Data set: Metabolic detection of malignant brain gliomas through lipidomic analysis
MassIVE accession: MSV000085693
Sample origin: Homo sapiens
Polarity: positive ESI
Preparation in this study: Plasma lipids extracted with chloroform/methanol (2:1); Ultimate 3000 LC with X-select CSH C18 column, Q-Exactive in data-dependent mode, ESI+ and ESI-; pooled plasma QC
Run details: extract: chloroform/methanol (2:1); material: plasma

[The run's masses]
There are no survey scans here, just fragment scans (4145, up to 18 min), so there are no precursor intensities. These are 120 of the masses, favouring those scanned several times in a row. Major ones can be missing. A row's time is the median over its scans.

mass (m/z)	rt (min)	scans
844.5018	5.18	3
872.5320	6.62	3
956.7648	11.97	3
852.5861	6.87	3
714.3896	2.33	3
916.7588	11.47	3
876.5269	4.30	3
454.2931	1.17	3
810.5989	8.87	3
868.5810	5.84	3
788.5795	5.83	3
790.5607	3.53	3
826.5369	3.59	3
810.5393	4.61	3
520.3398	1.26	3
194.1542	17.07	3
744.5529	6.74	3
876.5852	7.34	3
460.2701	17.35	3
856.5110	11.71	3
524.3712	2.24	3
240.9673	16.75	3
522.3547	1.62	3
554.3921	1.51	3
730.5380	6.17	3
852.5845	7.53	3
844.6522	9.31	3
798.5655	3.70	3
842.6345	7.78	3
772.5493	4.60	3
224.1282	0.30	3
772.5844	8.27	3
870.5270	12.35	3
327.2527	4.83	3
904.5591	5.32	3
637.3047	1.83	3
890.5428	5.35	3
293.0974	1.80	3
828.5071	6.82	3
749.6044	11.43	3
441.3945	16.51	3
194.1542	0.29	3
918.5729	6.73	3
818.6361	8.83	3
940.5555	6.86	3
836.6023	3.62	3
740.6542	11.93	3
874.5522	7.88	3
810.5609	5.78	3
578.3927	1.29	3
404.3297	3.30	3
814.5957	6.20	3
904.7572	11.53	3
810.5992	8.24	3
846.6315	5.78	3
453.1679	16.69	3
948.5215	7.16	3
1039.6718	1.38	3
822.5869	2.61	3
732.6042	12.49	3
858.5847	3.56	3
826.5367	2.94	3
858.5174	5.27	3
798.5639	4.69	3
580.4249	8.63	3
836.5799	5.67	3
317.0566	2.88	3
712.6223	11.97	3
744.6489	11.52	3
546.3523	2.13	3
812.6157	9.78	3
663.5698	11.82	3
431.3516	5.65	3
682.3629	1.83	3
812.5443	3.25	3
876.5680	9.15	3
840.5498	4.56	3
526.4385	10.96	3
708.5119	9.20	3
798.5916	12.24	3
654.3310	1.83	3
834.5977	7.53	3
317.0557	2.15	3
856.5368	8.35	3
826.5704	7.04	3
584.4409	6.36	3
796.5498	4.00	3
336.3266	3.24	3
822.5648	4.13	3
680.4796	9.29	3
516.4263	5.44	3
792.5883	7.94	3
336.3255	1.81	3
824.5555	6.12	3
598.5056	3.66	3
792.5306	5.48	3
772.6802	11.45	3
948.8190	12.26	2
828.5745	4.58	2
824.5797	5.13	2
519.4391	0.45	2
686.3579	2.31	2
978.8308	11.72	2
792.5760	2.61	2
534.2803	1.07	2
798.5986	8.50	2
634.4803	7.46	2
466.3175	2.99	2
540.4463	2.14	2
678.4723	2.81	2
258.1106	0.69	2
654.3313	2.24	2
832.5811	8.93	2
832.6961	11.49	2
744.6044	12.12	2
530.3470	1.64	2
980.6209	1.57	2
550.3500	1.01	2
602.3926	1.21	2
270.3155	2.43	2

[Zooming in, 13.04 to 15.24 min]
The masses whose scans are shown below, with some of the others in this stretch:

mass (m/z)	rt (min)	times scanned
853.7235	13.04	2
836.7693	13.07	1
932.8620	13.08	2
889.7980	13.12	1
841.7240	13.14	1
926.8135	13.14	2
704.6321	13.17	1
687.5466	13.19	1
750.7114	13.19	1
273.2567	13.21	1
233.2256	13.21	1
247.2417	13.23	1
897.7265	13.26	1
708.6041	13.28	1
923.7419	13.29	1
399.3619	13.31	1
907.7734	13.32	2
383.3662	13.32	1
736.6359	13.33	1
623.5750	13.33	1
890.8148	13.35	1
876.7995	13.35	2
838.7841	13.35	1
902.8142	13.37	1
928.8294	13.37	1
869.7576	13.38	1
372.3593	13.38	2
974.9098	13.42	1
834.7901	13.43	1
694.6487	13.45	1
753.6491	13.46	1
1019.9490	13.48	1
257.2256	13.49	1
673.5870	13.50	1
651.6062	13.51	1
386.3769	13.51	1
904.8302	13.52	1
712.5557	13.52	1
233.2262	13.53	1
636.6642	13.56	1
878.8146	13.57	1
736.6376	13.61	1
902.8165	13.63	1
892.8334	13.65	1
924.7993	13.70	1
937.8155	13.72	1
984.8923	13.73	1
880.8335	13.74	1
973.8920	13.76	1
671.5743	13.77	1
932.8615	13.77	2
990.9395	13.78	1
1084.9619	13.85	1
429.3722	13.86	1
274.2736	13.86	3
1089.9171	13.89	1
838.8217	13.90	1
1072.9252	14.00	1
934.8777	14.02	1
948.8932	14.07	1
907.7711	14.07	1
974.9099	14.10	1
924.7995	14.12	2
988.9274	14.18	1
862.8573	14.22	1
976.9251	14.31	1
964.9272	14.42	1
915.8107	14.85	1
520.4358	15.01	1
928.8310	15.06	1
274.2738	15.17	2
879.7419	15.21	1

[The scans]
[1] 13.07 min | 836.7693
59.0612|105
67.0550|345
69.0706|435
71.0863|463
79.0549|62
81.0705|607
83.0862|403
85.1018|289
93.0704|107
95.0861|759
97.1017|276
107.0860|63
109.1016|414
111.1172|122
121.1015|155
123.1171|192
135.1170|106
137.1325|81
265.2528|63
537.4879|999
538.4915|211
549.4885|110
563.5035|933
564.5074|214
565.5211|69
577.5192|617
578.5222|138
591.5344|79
Lipid: TG 49:1 (C52H98O6, [M+NH4]+).
Annotated peaks:
m/z 591.5344 C38H71O4+
m/z 577.5192 C37H69O4+
m/z 565.5211 C36H69O4+
m/z 563.5035 C36H67O4+
m/z 549.4885 C35H65O4+
m/z 537.4879 C34H65O4+
m/z 265.2528 C18H33O+
m/z 137.1325 C10H17+
m/z 135.1170 C10H15+
m/z 123.1171 C9H15+
m/z 121.1015 C9H13+
m/z 111.1172 C8H15+
m/z 109.1016 C8H13+
m/z 107.0860 C8H11+
m/z 97.1017 C7H13+
m/z 95.0861 C7H11+
m/z 93.0704 C7H9+
m/z 85.1018 C6H13+
m/z 83.0862 C6H11+
m/z 81.0705 C6H9+
m/z 79.0549 C6H7+
m/z 71.0863 C5H11+
m/z 69.0706 C5H9+
m/z 67.0550 C5H7+

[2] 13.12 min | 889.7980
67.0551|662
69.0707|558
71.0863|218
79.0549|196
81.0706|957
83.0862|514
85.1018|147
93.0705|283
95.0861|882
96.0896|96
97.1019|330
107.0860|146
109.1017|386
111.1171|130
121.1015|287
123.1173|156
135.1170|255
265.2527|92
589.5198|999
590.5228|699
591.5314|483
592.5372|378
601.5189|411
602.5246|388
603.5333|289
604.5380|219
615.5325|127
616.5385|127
Best ion formula, uncertain: C56H106NO6+.

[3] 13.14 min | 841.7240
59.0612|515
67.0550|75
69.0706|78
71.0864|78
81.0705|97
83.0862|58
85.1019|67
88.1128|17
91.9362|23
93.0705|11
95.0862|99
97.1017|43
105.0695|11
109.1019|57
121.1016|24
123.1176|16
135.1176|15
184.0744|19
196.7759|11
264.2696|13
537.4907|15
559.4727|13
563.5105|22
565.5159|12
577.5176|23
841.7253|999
Comes out with scan 1, and together they fit one molecule, C52H98O6, as [M+NH4]+ there and [M+Na]+ here. So this ion is probably C52H98NaO6+.
Annotated peaks:
m/z 841.7253 C52H98NaO6+ (precursor)
m/z 121.1016 C9H13+
m/z 109.1019 C8H13+
m/z 97.1017 C7H13+
m/z 95.0862 C7H11+
m/z 85.1019 C6H13+
m/z 83.0862 C6H11+
m/z 81.0705 C6H9+
m/z 71.0864 C5H11+
m/z 69.0706 C5H9+
m/z 67.0550 C5H7+

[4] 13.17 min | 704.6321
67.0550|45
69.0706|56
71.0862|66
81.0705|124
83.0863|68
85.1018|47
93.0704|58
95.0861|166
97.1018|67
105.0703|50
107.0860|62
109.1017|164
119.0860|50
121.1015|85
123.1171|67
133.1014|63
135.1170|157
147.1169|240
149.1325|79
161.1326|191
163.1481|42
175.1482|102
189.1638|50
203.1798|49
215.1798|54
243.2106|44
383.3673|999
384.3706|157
Ion C48H82NO2+, likely [M+NH4]+ of C48H78O2; structure open. Confidence 0.99.
Structure candidates for C48H78O2 [M+NH4]+, most likely first:
CCCCCC=CCC=CCC=CCCCCCCC(=O)OC1CCC2(C)C(=CCC3C2CCC2(C)C(C(C)C=CC(C)C(C)C)CCC32)C1, p=11%
CCC=CCC=CCC=CCC=CCCCCCC(=O)OC1CCC2(C)C(=CCC3C2CCC2(C)C(C(C)CCC(CC)C(C)C)CCC32)C1, p=4%
something else, p=85%
Annotated peaks:
m/z 383.3673 C28H47+
m/z 243.2106 C18H27+
m/z 215.1798 C16H23+
m/z 203.1798 C15H23+
m/z 189.1638 C14H21+
m/z 175.1482 C13H19+
m/z 163.1481 C12H19+
m/z 161.1326 C12H17+
m/z 149.1325 C11H17+
m/z 147.1169 C11H15+
m/z 135.1170 C10H15+
m/z 133.1014 C10H13+
m/z 123.1171 C9H15+
m/z 121.1015 C9H13+
m/z 119.0860 C9H11+
m/z 109.1017 C8H13+
m/z 107.0860 C8H11+
m/z 105.0703 C8H9+
m/z 97.1018 C7H13+
m/z 95.0861 C7H11+
m/z 93.0704 C7H9+
m/z 85.1018 C6H13+
m/z 83.0863 C6H11+
m/z 81.0705 C6H9+
m/z 71.0862 C5H11+
m/z 69.0706 C5H9+
m/z 67.0550 C5H7+

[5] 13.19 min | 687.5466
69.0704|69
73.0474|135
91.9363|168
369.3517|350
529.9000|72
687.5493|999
Likely the lipid CE 18:2 (C45H76O2, [M+K]+). Another ion of the same compound would help confirm this. Confidence 0.88.
Annotated peaks:
m/z 687.5493 C45H76KO2+ (precursor)
m/z 369.3517 C27H45+
m/z 69.0704 C5H9+

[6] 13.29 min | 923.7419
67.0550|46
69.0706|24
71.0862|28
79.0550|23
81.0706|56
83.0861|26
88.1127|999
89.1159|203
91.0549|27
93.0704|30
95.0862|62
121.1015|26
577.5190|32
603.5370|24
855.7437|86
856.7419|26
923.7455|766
The ion is C57H104KO6+. Another ion of the same compound would help confirm this. Some main peaks are unassigned, so the spectrum may be mixed.

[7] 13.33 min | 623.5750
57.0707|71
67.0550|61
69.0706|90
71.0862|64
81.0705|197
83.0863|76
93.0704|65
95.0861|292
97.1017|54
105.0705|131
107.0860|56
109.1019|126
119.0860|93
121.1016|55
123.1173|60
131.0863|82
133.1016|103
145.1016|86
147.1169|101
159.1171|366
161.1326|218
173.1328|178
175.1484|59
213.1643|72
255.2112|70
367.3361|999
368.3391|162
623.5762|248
Best ion formula, uncertain: C43H75O2+. Confidence 0.76. Class: Steroids and steroid derivatives.
Structure candidates, most likely first:
CCCCCCCCCCCCCCCC(=O)OC1CCC2(C)C(=CC=C3C2CCC2(C)C3CCC2C(C)CCCC(C)C)C1 as [M+H]+, p=17%
CCCCCCCCCCCCCCCC(=O)OC1CCC2(C)C3CCC4(C)C(C(C)CCCC(C)C)CCC4C3CC3OC32C1 as [M+H-H2O]+, p=4%
something else, p=79%
Annotated peaks:
m/z 623.5762 C43H75O2+ (precursor)
m/z 367.3361 C27H43+
m/z 255.2112 C19H27+
m/z 213.1643 C16H21+
m/z 175.1484 C13H19+
m/z 173.1328 C13H17+
m/z 161.1326 C12H17+
m/z 159.1171 C12H15+
m/z 147.1169 C11H15+
m/z 145.1016 C11H13+
m/z 133.1016 C10H13+
m/z 131.0863 C10H11+
m/z 123.1173 C9H15+
m/z 121.1016 C9H13+
m/z 119.0860 C9H11+
m/z 109.1019 C8H13+
m/z 107.0860 C8H11+
m/z 105.0705 C8H9+
m/z 97.1017 C7H13+
m/z 95.0861 C7H11+
m/z 93.0704 C7H9+
m/z 83.0863 C6H11+
m/z 81.0705 C6H9+
m/z 71.0862 C5H11+
m/z 69.0706 C5H9+
m/z 67.0550 C5H7+
m/z 57.0707 C4H9+

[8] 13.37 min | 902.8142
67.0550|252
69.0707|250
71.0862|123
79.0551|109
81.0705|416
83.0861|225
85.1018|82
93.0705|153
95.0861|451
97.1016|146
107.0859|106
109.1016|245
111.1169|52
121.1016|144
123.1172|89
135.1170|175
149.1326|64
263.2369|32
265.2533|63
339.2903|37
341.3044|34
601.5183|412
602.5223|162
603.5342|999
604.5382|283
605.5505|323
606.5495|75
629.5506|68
Lipid: TG 54:3 (C57H104O6, [M+NH4]+).
Annotated peaks:
m/z 629.5506 C41H73O4+
m/z 606.5495 C38H72NO4+
m/z 605.5505 C39H73O4+
m/z 603.5342 C39H71O4+
m/z 601.5183 C39H69O4+
m/z 265.2533 C18H33O+
m/z 149.1326 C11H17+
m/z 135.1170 C10H15+
m/z 123.1172 C9H15+
m/z 121.1016 C9H13+
m/z 111.1169 C8H15+
m/z 109.1016 C8H13+
m/z 107.0859 C8H11+
m/z 97.1016 C7H13+
m/z 95.0861 C7H11+
m/z 93.0705 C7H9+
m/z 85.1018 C6H13+
m/z 83.0861 C6H11+
m/z 81.0705 C6H9+
m/z 79.0551 C6H7+
m/z 71.0862 C5H11+
m/z 69.0707 C5H9+
m/z 67.0550 C5H7+

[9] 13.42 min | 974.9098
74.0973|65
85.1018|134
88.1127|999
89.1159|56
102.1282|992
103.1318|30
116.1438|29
Small ions: 102.1282 C6H16N+, 88.1127 C5H14N+, 85.1018 C6H13+, 74.0973 C4H12N+.

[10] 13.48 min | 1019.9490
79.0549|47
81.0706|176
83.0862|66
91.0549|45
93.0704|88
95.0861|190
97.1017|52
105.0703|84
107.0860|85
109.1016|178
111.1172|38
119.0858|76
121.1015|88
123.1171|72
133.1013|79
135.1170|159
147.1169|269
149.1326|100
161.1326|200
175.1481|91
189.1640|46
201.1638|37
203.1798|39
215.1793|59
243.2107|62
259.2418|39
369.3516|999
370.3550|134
Small ions: 161.1326 C12H17+, 149.1326 C11H17+, 147.1169 C11H15+, 135.1170 C10H15+, 133.1013 C10H13+, 123.1171 C9H15+, 121.1015 C9H13+, 119.0858 C9H11+, 109.1016 C8H13+, 107.0860 C8H11+, 105.0703 C8H9+, 97.1017 C7H13+, 95.0861 C7H11+, 93.0704 C7H9+, 83.0862 C6H11+, 81.0706 C6H9+.

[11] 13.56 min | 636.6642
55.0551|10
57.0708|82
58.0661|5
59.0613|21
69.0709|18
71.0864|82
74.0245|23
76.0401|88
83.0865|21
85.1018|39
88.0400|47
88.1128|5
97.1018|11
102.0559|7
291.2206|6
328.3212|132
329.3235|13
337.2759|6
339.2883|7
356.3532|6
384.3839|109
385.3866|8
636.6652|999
Tentative formulas, best first: C42H86NO2+, score 0.82. If C42H86NO2+: assigned product ions: 384.3839 C24H50NO2+, 356.3532 C22H46NO2+, 328.3212 C20H42NO2+, 102.0559 C4H8NO2+, 97.1018 C7H13+, 88.0400 C3H6NO2+, 85.1018 C6H13+, 83.0865 C6H11+, 76.0401 C2H6NO2+, 74.0245 C2H4NO2+, 71.0864 C5H11+, 69.0709 C5H9+, 57.0708 C4H9+, 55.0551 C4H7+.

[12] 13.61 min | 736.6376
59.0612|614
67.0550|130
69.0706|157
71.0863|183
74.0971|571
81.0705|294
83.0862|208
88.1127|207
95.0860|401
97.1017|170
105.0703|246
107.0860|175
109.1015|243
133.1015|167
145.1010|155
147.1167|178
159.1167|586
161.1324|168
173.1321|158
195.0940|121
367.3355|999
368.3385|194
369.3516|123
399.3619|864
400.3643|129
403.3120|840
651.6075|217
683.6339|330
Small ions: 161.1324 C12H17+, 159.1167 C12H15+, 147.1167 C11H15+, 145.1010 C11H13+, 133.1015 C10H13+, 109.1015 C8H13+, 107.0860 C8H11+, 105.0703 C8H9+, 97.1017 C7H13+, 95.0860 C7H11+, 88.1127 C5H14N+, 83.0862 C6H11+, 81.0705 C6H9+, 74.0971 C4H12N+, 71.0863 C5H11+, 69.0706 C5H9+, 67.0550 C5H7+, 59.0612 C2H7N2+.

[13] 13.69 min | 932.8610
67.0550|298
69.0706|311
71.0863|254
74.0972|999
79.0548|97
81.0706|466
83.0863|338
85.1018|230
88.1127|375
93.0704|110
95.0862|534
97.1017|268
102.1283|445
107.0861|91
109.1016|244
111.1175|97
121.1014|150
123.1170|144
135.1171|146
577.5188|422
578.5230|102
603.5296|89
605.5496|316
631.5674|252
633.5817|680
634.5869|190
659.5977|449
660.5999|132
Best ion formula, uncertain: C59H114NO6+. Confidence 0.74.
Annotated peaks:
m/z 659.5977 C43H79O4+
m/z 633.5817 C41H77O4+
m/z 631.5674 C41H75O4+
m/z 605.5496 C39H73O4+
m/z 577.5188 C37H69O4+
m/z 135.1171 C10H15+
m/z 123.1170 C9H15+
m/z 121.1014 C9H13+
m/z 111.1175 C8H15+
m/z 109.1016 C8H13+
m/z 107.0861 C8H11+
m/z 97.1017 C7H13+
m/z 95.0862 C7H11+
m/z 93.0704 C7H9+
m/z 85.1018 C6H13+
m/z 83.0863 C6H11+
m/z 81.0706 C6H9+
m/z 79.0548 C6H7+
m/z 71.0863 C5H11+
m/z 69.0706 C5H9+
m/z 67.0550 C5H7+

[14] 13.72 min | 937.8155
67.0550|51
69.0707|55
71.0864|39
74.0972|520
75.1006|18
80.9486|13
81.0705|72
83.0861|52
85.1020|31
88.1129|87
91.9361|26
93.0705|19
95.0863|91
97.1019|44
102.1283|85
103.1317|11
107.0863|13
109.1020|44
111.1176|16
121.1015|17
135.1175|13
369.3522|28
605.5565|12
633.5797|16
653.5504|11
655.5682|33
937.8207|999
Best ion formula, uncertain: C59H110NaO6+. A better scan would help confirm this.

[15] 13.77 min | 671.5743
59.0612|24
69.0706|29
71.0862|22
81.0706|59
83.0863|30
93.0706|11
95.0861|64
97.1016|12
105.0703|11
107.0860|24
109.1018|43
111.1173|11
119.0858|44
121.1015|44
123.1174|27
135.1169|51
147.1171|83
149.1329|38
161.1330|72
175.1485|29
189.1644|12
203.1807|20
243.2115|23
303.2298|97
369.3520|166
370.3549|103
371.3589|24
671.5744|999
Tentatively the lipid CE 18:2 (C45H76O2, [M+Na]+). A better scan would help confirm this. Confidence 0.70.
Annotated peaks:
m/z 671.5744 C45H76NaO2+ (precursor)
m/z 303.2298 C18H32NaO2+
m/z 243.2115 C18H27+
m/z 203.1807 C15H23+
m/z 189.1644 C14H21+
m/z 175.1485 C13H19+
m/z 161.1330 C12H17+
m/z 149.1329 C11H17+
m/z 147.1171 C11H15+
m/z 135.1169 C10H15+
m/z 123.1174 C9H15+
m/z 121.1015 C9H13+
m/z 119.0858 C9H11+
m/z 111.1173 C8H15+
m/z 109.1018 C8H13+
m/z 107.0860 C8H11+
m/z 105.0703 C8H9+
m/z 97.1016 C7H13+
m/z 95.0861 C7H11+
m/z 93.0706 C7H9+
m/z 83.0863 C6H11+
m/z 81.0706 C6H9+
m/z 71.0862 C5H11+
m/z 69.0706 C5H9+

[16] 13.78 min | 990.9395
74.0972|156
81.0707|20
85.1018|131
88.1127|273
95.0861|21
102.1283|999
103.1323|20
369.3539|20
Best ion formula, uncertain: C63H124NO6+. A better scan would help confirm this. Confidence 0.82.
Annotated peaks:
m/z 85.1018 C6H13+

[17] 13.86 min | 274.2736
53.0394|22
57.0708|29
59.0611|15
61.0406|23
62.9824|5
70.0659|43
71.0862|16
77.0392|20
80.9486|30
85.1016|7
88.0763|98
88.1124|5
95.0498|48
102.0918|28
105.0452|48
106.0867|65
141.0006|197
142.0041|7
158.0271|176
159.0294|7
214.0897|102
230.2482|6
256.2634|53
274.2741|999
The ion is C16H36NO2+.

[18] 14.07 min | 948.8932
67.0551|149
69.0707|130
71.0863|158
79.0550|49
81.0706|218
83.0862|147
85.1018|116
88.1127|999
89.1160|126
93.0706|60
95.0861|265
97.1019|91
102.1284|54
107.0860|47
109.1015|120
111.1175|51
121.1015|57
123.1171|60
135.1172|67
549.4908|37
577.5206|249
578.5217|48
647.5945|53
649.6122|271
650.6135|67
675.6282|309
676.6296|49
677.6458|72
Best ion formula, uncertain: C60H118NO6+. Confidence 0.79.
Annotated peaks:
m/z 677.6458 C44H85O4+
m/z 675.6282 C44H83O4+
m/z 649.6122 C42H81O4+
m/z 577.5206 C37H69O4+
m/z 135.1172 C10H15+
m/z 123.1171 C9H15+
m/z 121.1015 C9H13+
m/z 111.1175 C8H15+
m/z 109.1015 C8H13+
m/z 107.0860 C8H11+
m/z 97.1019 C7H13+
m/z 95.0861 C7H11+
m/z 93.0706 C7H9+
m/z 85.1018 C6H13+
m/z 83.0862 C6H11+
m/z 81.0706 C6H9+
m/z 79.0550 C6H7+
m/z 71.0863 C5H11+
m/z 69.0707 C5H9+
m/z 67.0551 C5H7+

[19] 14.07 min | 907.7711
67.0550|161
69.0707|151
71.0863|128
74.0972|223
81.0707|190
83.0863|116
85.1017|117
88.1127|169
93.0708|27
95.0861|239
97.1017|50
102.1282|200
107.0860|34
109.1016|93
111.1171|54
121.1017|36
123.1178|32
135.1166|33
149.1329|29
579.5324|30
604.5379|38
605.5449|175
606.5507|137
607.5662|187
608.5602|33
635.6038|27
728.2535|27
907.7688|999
Small ions: 149.1329 C11H17+, 123.1178 C9H15+, 121.1017 C9H13+, 111.1171 C8H15+, 109.1016 C8H13+, 107.0860 C8H11+, 102.1282 C6H16N+, 97.1017 C7H13+, 95.0861 C7H11+, 93.0708 C7H9+, 88.1127 C5H14N+, 85.1017 C6H13+, 83.0863 C6H11+, 81.0707 C6H9+, 74.0972 C4H12N+, 71.0863 C5H11+, 69.0707 C5H9+, 67.0550 C5H7+.

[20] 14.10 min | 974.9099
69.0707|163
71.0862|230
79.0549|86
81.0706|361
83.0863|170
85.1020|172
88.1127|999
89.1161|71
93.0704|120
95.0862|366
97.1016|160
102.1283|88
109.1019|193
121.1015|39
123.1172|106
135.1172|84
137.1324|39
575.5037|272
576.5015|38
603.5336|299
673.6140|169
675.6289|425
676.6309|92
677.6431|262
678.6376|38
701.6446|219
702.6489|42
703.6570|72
The ion is C62H120NO6+. Confidence 0.99. Class: Glycerolipids.
Annotated peaks:
m/z 701.6446 C46H85O4+
m/z 677.6431 C44H85O4+
m/z 675.6289 C44H83O4+
m/z 673.6140 C44H81O4+
m/z 603.5336 C39H71O4+
m/z 575.5037 C37H67O4+
m/z 135.1172 C10H15+
m/z 123.1172 C9H15+
m/z 109.1019 C8H13+
m/z 97.1016 C7H13+
m/z 95.0862 C7H11+
m/z 93.0704 C7H9+
m/z 85.1020 C6H13+
m/z 83.0863 C6H11+
m/z 81.0706 C6H9+
m/z 79.0549 C6H7+
m/z 71.0862 C5H11+
m/z 69.0707 C5H9+

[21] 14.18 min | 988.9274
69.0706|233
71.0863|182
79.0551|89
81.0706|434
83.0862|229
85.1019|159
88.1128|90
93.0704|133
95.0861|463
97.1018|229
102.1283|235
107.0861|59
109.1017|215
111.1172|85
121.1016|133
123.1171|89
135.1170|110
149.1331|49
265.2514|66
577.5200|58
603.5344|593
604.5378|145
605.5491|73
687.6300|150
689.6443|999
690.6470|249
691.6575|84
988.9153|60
The ion is C63H122NO6+. Confidence 1.00.
Annotated peaks:
m/z 689.6443 C45H85O4+
m/z 687.6300 C45H83O4+
m/z 605.5491 C39H73O4+
m/z 603.5344 C39H71O4+
m/z 577.5200 C37H69O4+
m/z 149.1331 C11H17+
m/z 135.1170 C10H15+
m/z 123.1171 C9H15+
m/z 121.1016 C9H13+
m/z 111.1172 C8H15+
m/z 109.1017 C8H13+
m/z 107.0861 C8H11+
m/z 97.1018 C7H13+
m/z 95.0861 C7H11+
m/z 93.0704 C7H9+
m/z 85.1019 C6H13+
m/z 83.0862 C6H11+
m/z 81.0706 C6H9+
m/z 79.0551 C6H7+
m/z 71.0863 C5H11+
m/z 69.0706 C5H9+

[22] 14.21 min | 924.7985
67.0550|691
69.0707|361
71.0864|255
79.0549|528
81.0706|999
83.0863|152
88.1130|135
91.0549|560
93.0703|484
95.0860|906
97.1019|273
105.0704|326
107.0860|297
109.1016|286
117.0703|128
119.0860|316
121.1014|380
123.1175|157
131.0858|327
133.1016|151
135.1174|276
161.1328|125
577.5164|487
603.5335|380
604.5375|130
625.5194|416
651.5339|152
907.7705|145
The ion is C59H106NO6+. Confidence 1.00.
Annotated peaks:
m/z 651.5339 C43H71O4+
m/z 625.5194 C41H69O4+
m/z 603.5335 C39H71O4+
m/z 161.1328 C12H17+
m/z 135.1174 C10H15+
m/z 133.1016 C10H13+
m/z 131.0858 C10H11+
m/z 123.1175 C9H15+
m/z 121.1014 C9H13+
m/z 119.0860 C9H11+
m/z 117.0703 C9H9+
m/z 109.1016 C8H13+
m/z 107.0860 C8H11+
m/z 105.0704 C8H9+
m/z 97.1019 C7H13+
m/z 95.0860 C7H11+
m/z 93.0703 C7H9+
m/z 91.0549 C7H7+
m/z 83.0863 C6H11+
m/z 81.0706 C6H9+
m/z 79.0549 C6H7+
m/z 71.0864 C5H11+
m/z 69.0707 C5H9+
m/z 67.0550 C5H7+

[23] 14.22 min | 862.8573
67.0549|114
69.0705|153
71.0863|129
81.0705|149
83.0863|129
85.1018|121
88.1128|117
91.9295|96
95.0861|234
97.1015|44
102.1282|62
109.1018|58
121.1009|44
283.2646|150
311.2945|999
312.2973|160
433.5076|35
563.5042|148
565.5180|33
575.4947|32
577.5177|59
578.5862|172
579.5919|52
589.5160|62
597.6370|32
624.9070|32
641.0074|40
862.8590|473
Best ion formula, uncertain: C56H112NO4+. Confidence 0.53.
Structure candidates for C56H108O4 [M+NH4]+, most likely first:
38-[(Z)-octadec-9-enoyl]oxyoctatriacontanoic acid, CCCCCCCCC=CCCCCCCCC(=O)OCCCCCCCCCCCCCCCCCCCCCCCCCCCCCCCCCCCCCC(=O)O, p=24%
36-icos-11-enoyloxyhexatriacontanoic acid, CCCCCCCCC=CCCCCCCCCCC(=O)OCCCCCCCCCCCCCCCCCCCCCCCCCCCCCCCCCCCC(=O)O, p=7%
34-docos-13-enoyloxytetratriacontanoic acid, CCCCCCCCC=CCCCCCCCCCCCC(=O)OCCCCCCCCCCCCCCCCCCCCCCCCCCCCCCCCCC(=O)O, p=4%
32-tetracos-15-enoyloxydotriacontanoic acid, CCCCCCCCC=CCCCCCCCCCCCCCC(=O)OCCCCCCCCCCCCCCCCCCCCCCCCCCCCCCCC(=O)O, p=4%
something else, p=61%
Annotated peaks:
m/z 862.8590 C56H112NO4+ (precursor)
m/z 578.5862 C38H76NO2+
m/z 311.2945 C20H39O2+
m/z 283.2646 C18H35O2+
m/z 121.1009 C9H13+
m/z 109.1018 C8H13+
m/z 97.1015 C7H13+
m/z 95.0861 C7H11+
m/z 85.1018 C6H13+
m/z 83.0863 C6H11+
m/z 81.0705 C6H9+
m/z 71.0863 C5H11+
m/z 69.0705 C5H9+
m/z 67.0549 C5H7+

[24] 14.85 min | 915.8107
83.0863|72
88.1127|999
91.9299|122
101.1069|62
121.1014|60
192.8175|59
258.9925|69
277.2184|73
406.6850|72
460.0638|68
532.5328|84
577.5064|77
Best ion formula, uncertain: C57H107N2O6+. Another ion of the same compound would help confirm this. Confidence 0.83.
Annotated peaks:
m/z 277.2184 C18H29O2+
m/z 121.1014 C9H13+
m/z 101.1069 C5H13N2+
m/z 88.1127 C5H14N+
m/z 83.0863 C6H11+

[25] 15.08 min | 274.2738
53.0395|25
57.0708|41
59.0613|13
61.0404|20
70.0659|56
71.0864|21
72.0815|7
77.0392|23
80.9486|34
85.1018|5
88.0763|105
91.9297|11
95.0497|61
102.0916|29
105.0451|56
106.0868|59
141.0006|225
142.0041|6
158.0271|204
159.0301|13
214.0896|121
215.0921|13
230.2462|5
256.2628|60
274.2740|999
The ion is C16H36NO2+.

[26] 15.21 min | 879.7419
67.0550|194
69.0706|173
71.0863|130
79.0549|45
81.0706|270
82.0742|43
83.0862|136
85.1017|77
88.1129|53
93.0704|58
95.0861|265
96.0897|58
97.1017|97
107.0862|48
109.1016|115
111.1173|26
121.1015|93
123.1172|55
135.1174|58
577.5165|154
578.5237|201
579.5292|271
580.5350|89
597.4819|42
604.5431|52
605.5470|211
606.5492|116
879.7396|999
Best ion formula, uncertain: C55H100NaO6+. A better scan would help confirm this. Confidence 0.76.
Annotated peaks:
m/z 879.7396 C55H100NaO6+ (precursor)
m/z 605.5470 C37H74NaO4+
m/z 577.5165 C35H70NaO4+
m/z 135.1174 C10H15+
m/z 123.1172 C9H15+
m/z 121.1015 C9H13+
m/z 111.1173 C8H15+
m/z 109.1016 C8H13+
m/z 107.0862 C8H11+
m/z 97.1017 C7H13+
m/z 95.0861 C7H11+
m/z 93.0704 C7H9+
m/z 85.1017 C6H13+
m/z 83.0862 C6H11+
m/z 81.0706 C6H9+
m/z 79.0549 C6H7+
m/z 71.0863 C5H11+
m/z 69.0706 C5H9+
m/z 67.0550 C5H7+

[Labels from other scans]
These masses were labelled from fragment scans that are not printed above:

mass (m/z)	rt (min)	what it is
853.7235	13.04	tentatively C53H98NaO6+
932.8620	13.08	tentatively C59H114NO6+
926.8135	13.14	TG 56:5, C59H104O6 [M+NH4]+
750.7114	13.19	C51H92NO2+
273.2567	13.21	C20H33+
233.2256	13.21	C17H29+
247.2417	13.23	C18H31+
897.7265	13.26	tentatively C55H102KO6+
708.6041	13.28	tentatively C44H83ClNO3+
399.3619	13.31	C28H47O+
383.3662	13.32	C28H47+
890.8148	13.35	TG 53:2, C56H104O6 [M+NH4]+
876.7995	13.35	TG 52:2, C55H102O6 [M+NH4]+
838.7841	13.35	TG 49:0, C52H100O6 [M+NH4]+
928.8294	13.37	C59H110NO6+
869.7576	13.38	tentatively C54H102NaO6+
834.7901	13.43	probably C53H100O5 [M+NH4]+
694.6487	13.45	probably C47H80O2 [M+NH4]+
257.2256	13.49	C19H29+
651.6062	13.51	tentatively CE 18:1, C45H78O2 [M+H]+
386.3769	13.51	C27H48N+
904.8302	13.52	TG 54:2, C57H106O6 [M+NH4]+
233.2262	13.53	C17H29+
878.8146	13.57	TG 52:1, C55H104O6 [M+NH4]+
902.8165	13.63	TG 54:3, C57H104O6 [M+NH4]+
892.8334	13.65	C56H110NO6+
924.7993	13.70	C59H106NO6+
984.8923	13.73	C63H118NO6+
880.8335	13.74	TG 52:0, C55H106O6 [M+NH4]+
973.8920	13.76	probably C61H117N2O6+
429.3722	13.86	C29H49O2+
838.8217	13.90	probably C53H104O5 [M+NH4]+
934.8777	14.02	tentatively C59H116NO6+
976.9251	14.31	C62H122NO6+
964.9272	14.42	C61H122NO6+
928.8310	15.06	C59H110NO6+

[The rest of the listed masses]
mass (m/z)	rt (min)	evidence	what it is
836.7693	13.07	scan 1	TG 49:1, C52H98O6 [M+NH4]+
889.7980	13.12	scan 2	perhaps an isotope peak of C56H106NO6+
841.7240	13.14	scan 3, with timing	probably [M+Na]+ of the molecule that gives 836.7693 (TG 49:1)
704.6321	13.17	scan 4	probably C48H78O2 [M+NH4]+
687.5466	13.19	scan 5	likely CE 18:2, C45H76O2 [M+K]+
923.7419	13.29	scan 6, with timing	probably [M+K]+ of the molecule that gives 902.8142 (TG 54:3)
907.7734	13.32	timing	probably [M+Na]+ of the molecule that gives 902.8142 (TG 54:3)
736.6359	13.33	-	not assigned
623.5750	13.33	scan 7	tentatively C43H75O2+
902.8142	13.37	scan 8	TG 54:3, C57H104O6 [M+NH4]+
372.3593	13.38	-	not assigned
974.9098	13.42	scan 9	not assigned
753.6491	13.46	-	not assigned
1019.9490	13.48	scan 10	not assigned
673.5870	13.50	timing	probably [M+Na]+ of the molecule that gives 651.6062 (tentatively CE 18:1)
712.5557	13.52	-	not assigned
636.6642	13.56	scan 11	not assigned
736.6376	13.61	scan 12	not assigned
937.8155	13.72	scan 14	tentatively C59H110NaO6+
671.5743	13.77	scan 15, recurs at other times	tentatively CE 18:2, C45H76O2 [M+Na]+ (perhaps background, or a peak's tail)
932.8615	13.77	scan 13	tentatively C59H114NO6+
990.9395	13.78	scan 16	tentatively C63H124NO6+
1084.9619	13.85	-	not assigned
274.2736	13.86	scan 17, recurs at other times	probably C16H36NO2+ (perhaps background, or a peak's tail)
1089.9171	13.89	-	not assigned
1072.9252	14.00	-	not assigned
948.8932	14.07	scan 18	tentatively C60H118NO6+
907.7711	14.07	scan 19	not assigned
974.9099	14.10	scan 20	C62H120NO6+
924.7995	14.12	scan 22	C59H106NO6+
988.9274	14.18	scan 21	C63H122NO6+
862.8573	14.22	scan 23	tentatively C56H112NO4+
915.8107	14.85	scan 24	tentatively C57H107N2O6+
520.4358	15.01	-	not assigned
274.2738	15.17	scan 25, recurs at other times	probably C16H36NO2+ (perhaps background, or a peak's tail)
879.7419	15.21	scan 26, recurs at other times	tentatively C55H100NaO6+ (perhaps background, or a peak's tail)

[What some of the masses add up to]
- At 13.07 min, 2 masses probably come from one molecule, TG 49:1 (C52H98O6): 836.7693 [M+NH4]+ and 841.7240 [M+Na]+.
- At 13.37 min, 3 masses probably come from one molecule, TG 54:3 (C57H104O6): 902.8142 [M+NH4]+, 907.7734 [M+Na]+ and 923.7419 [M+K]+.
- At 13.51 min, 2 masses probably come from one molecule, tentatively CE 18:1 (C45H78O2): 651.6062 [M+H]+ and 673.5870 [M+Na]+.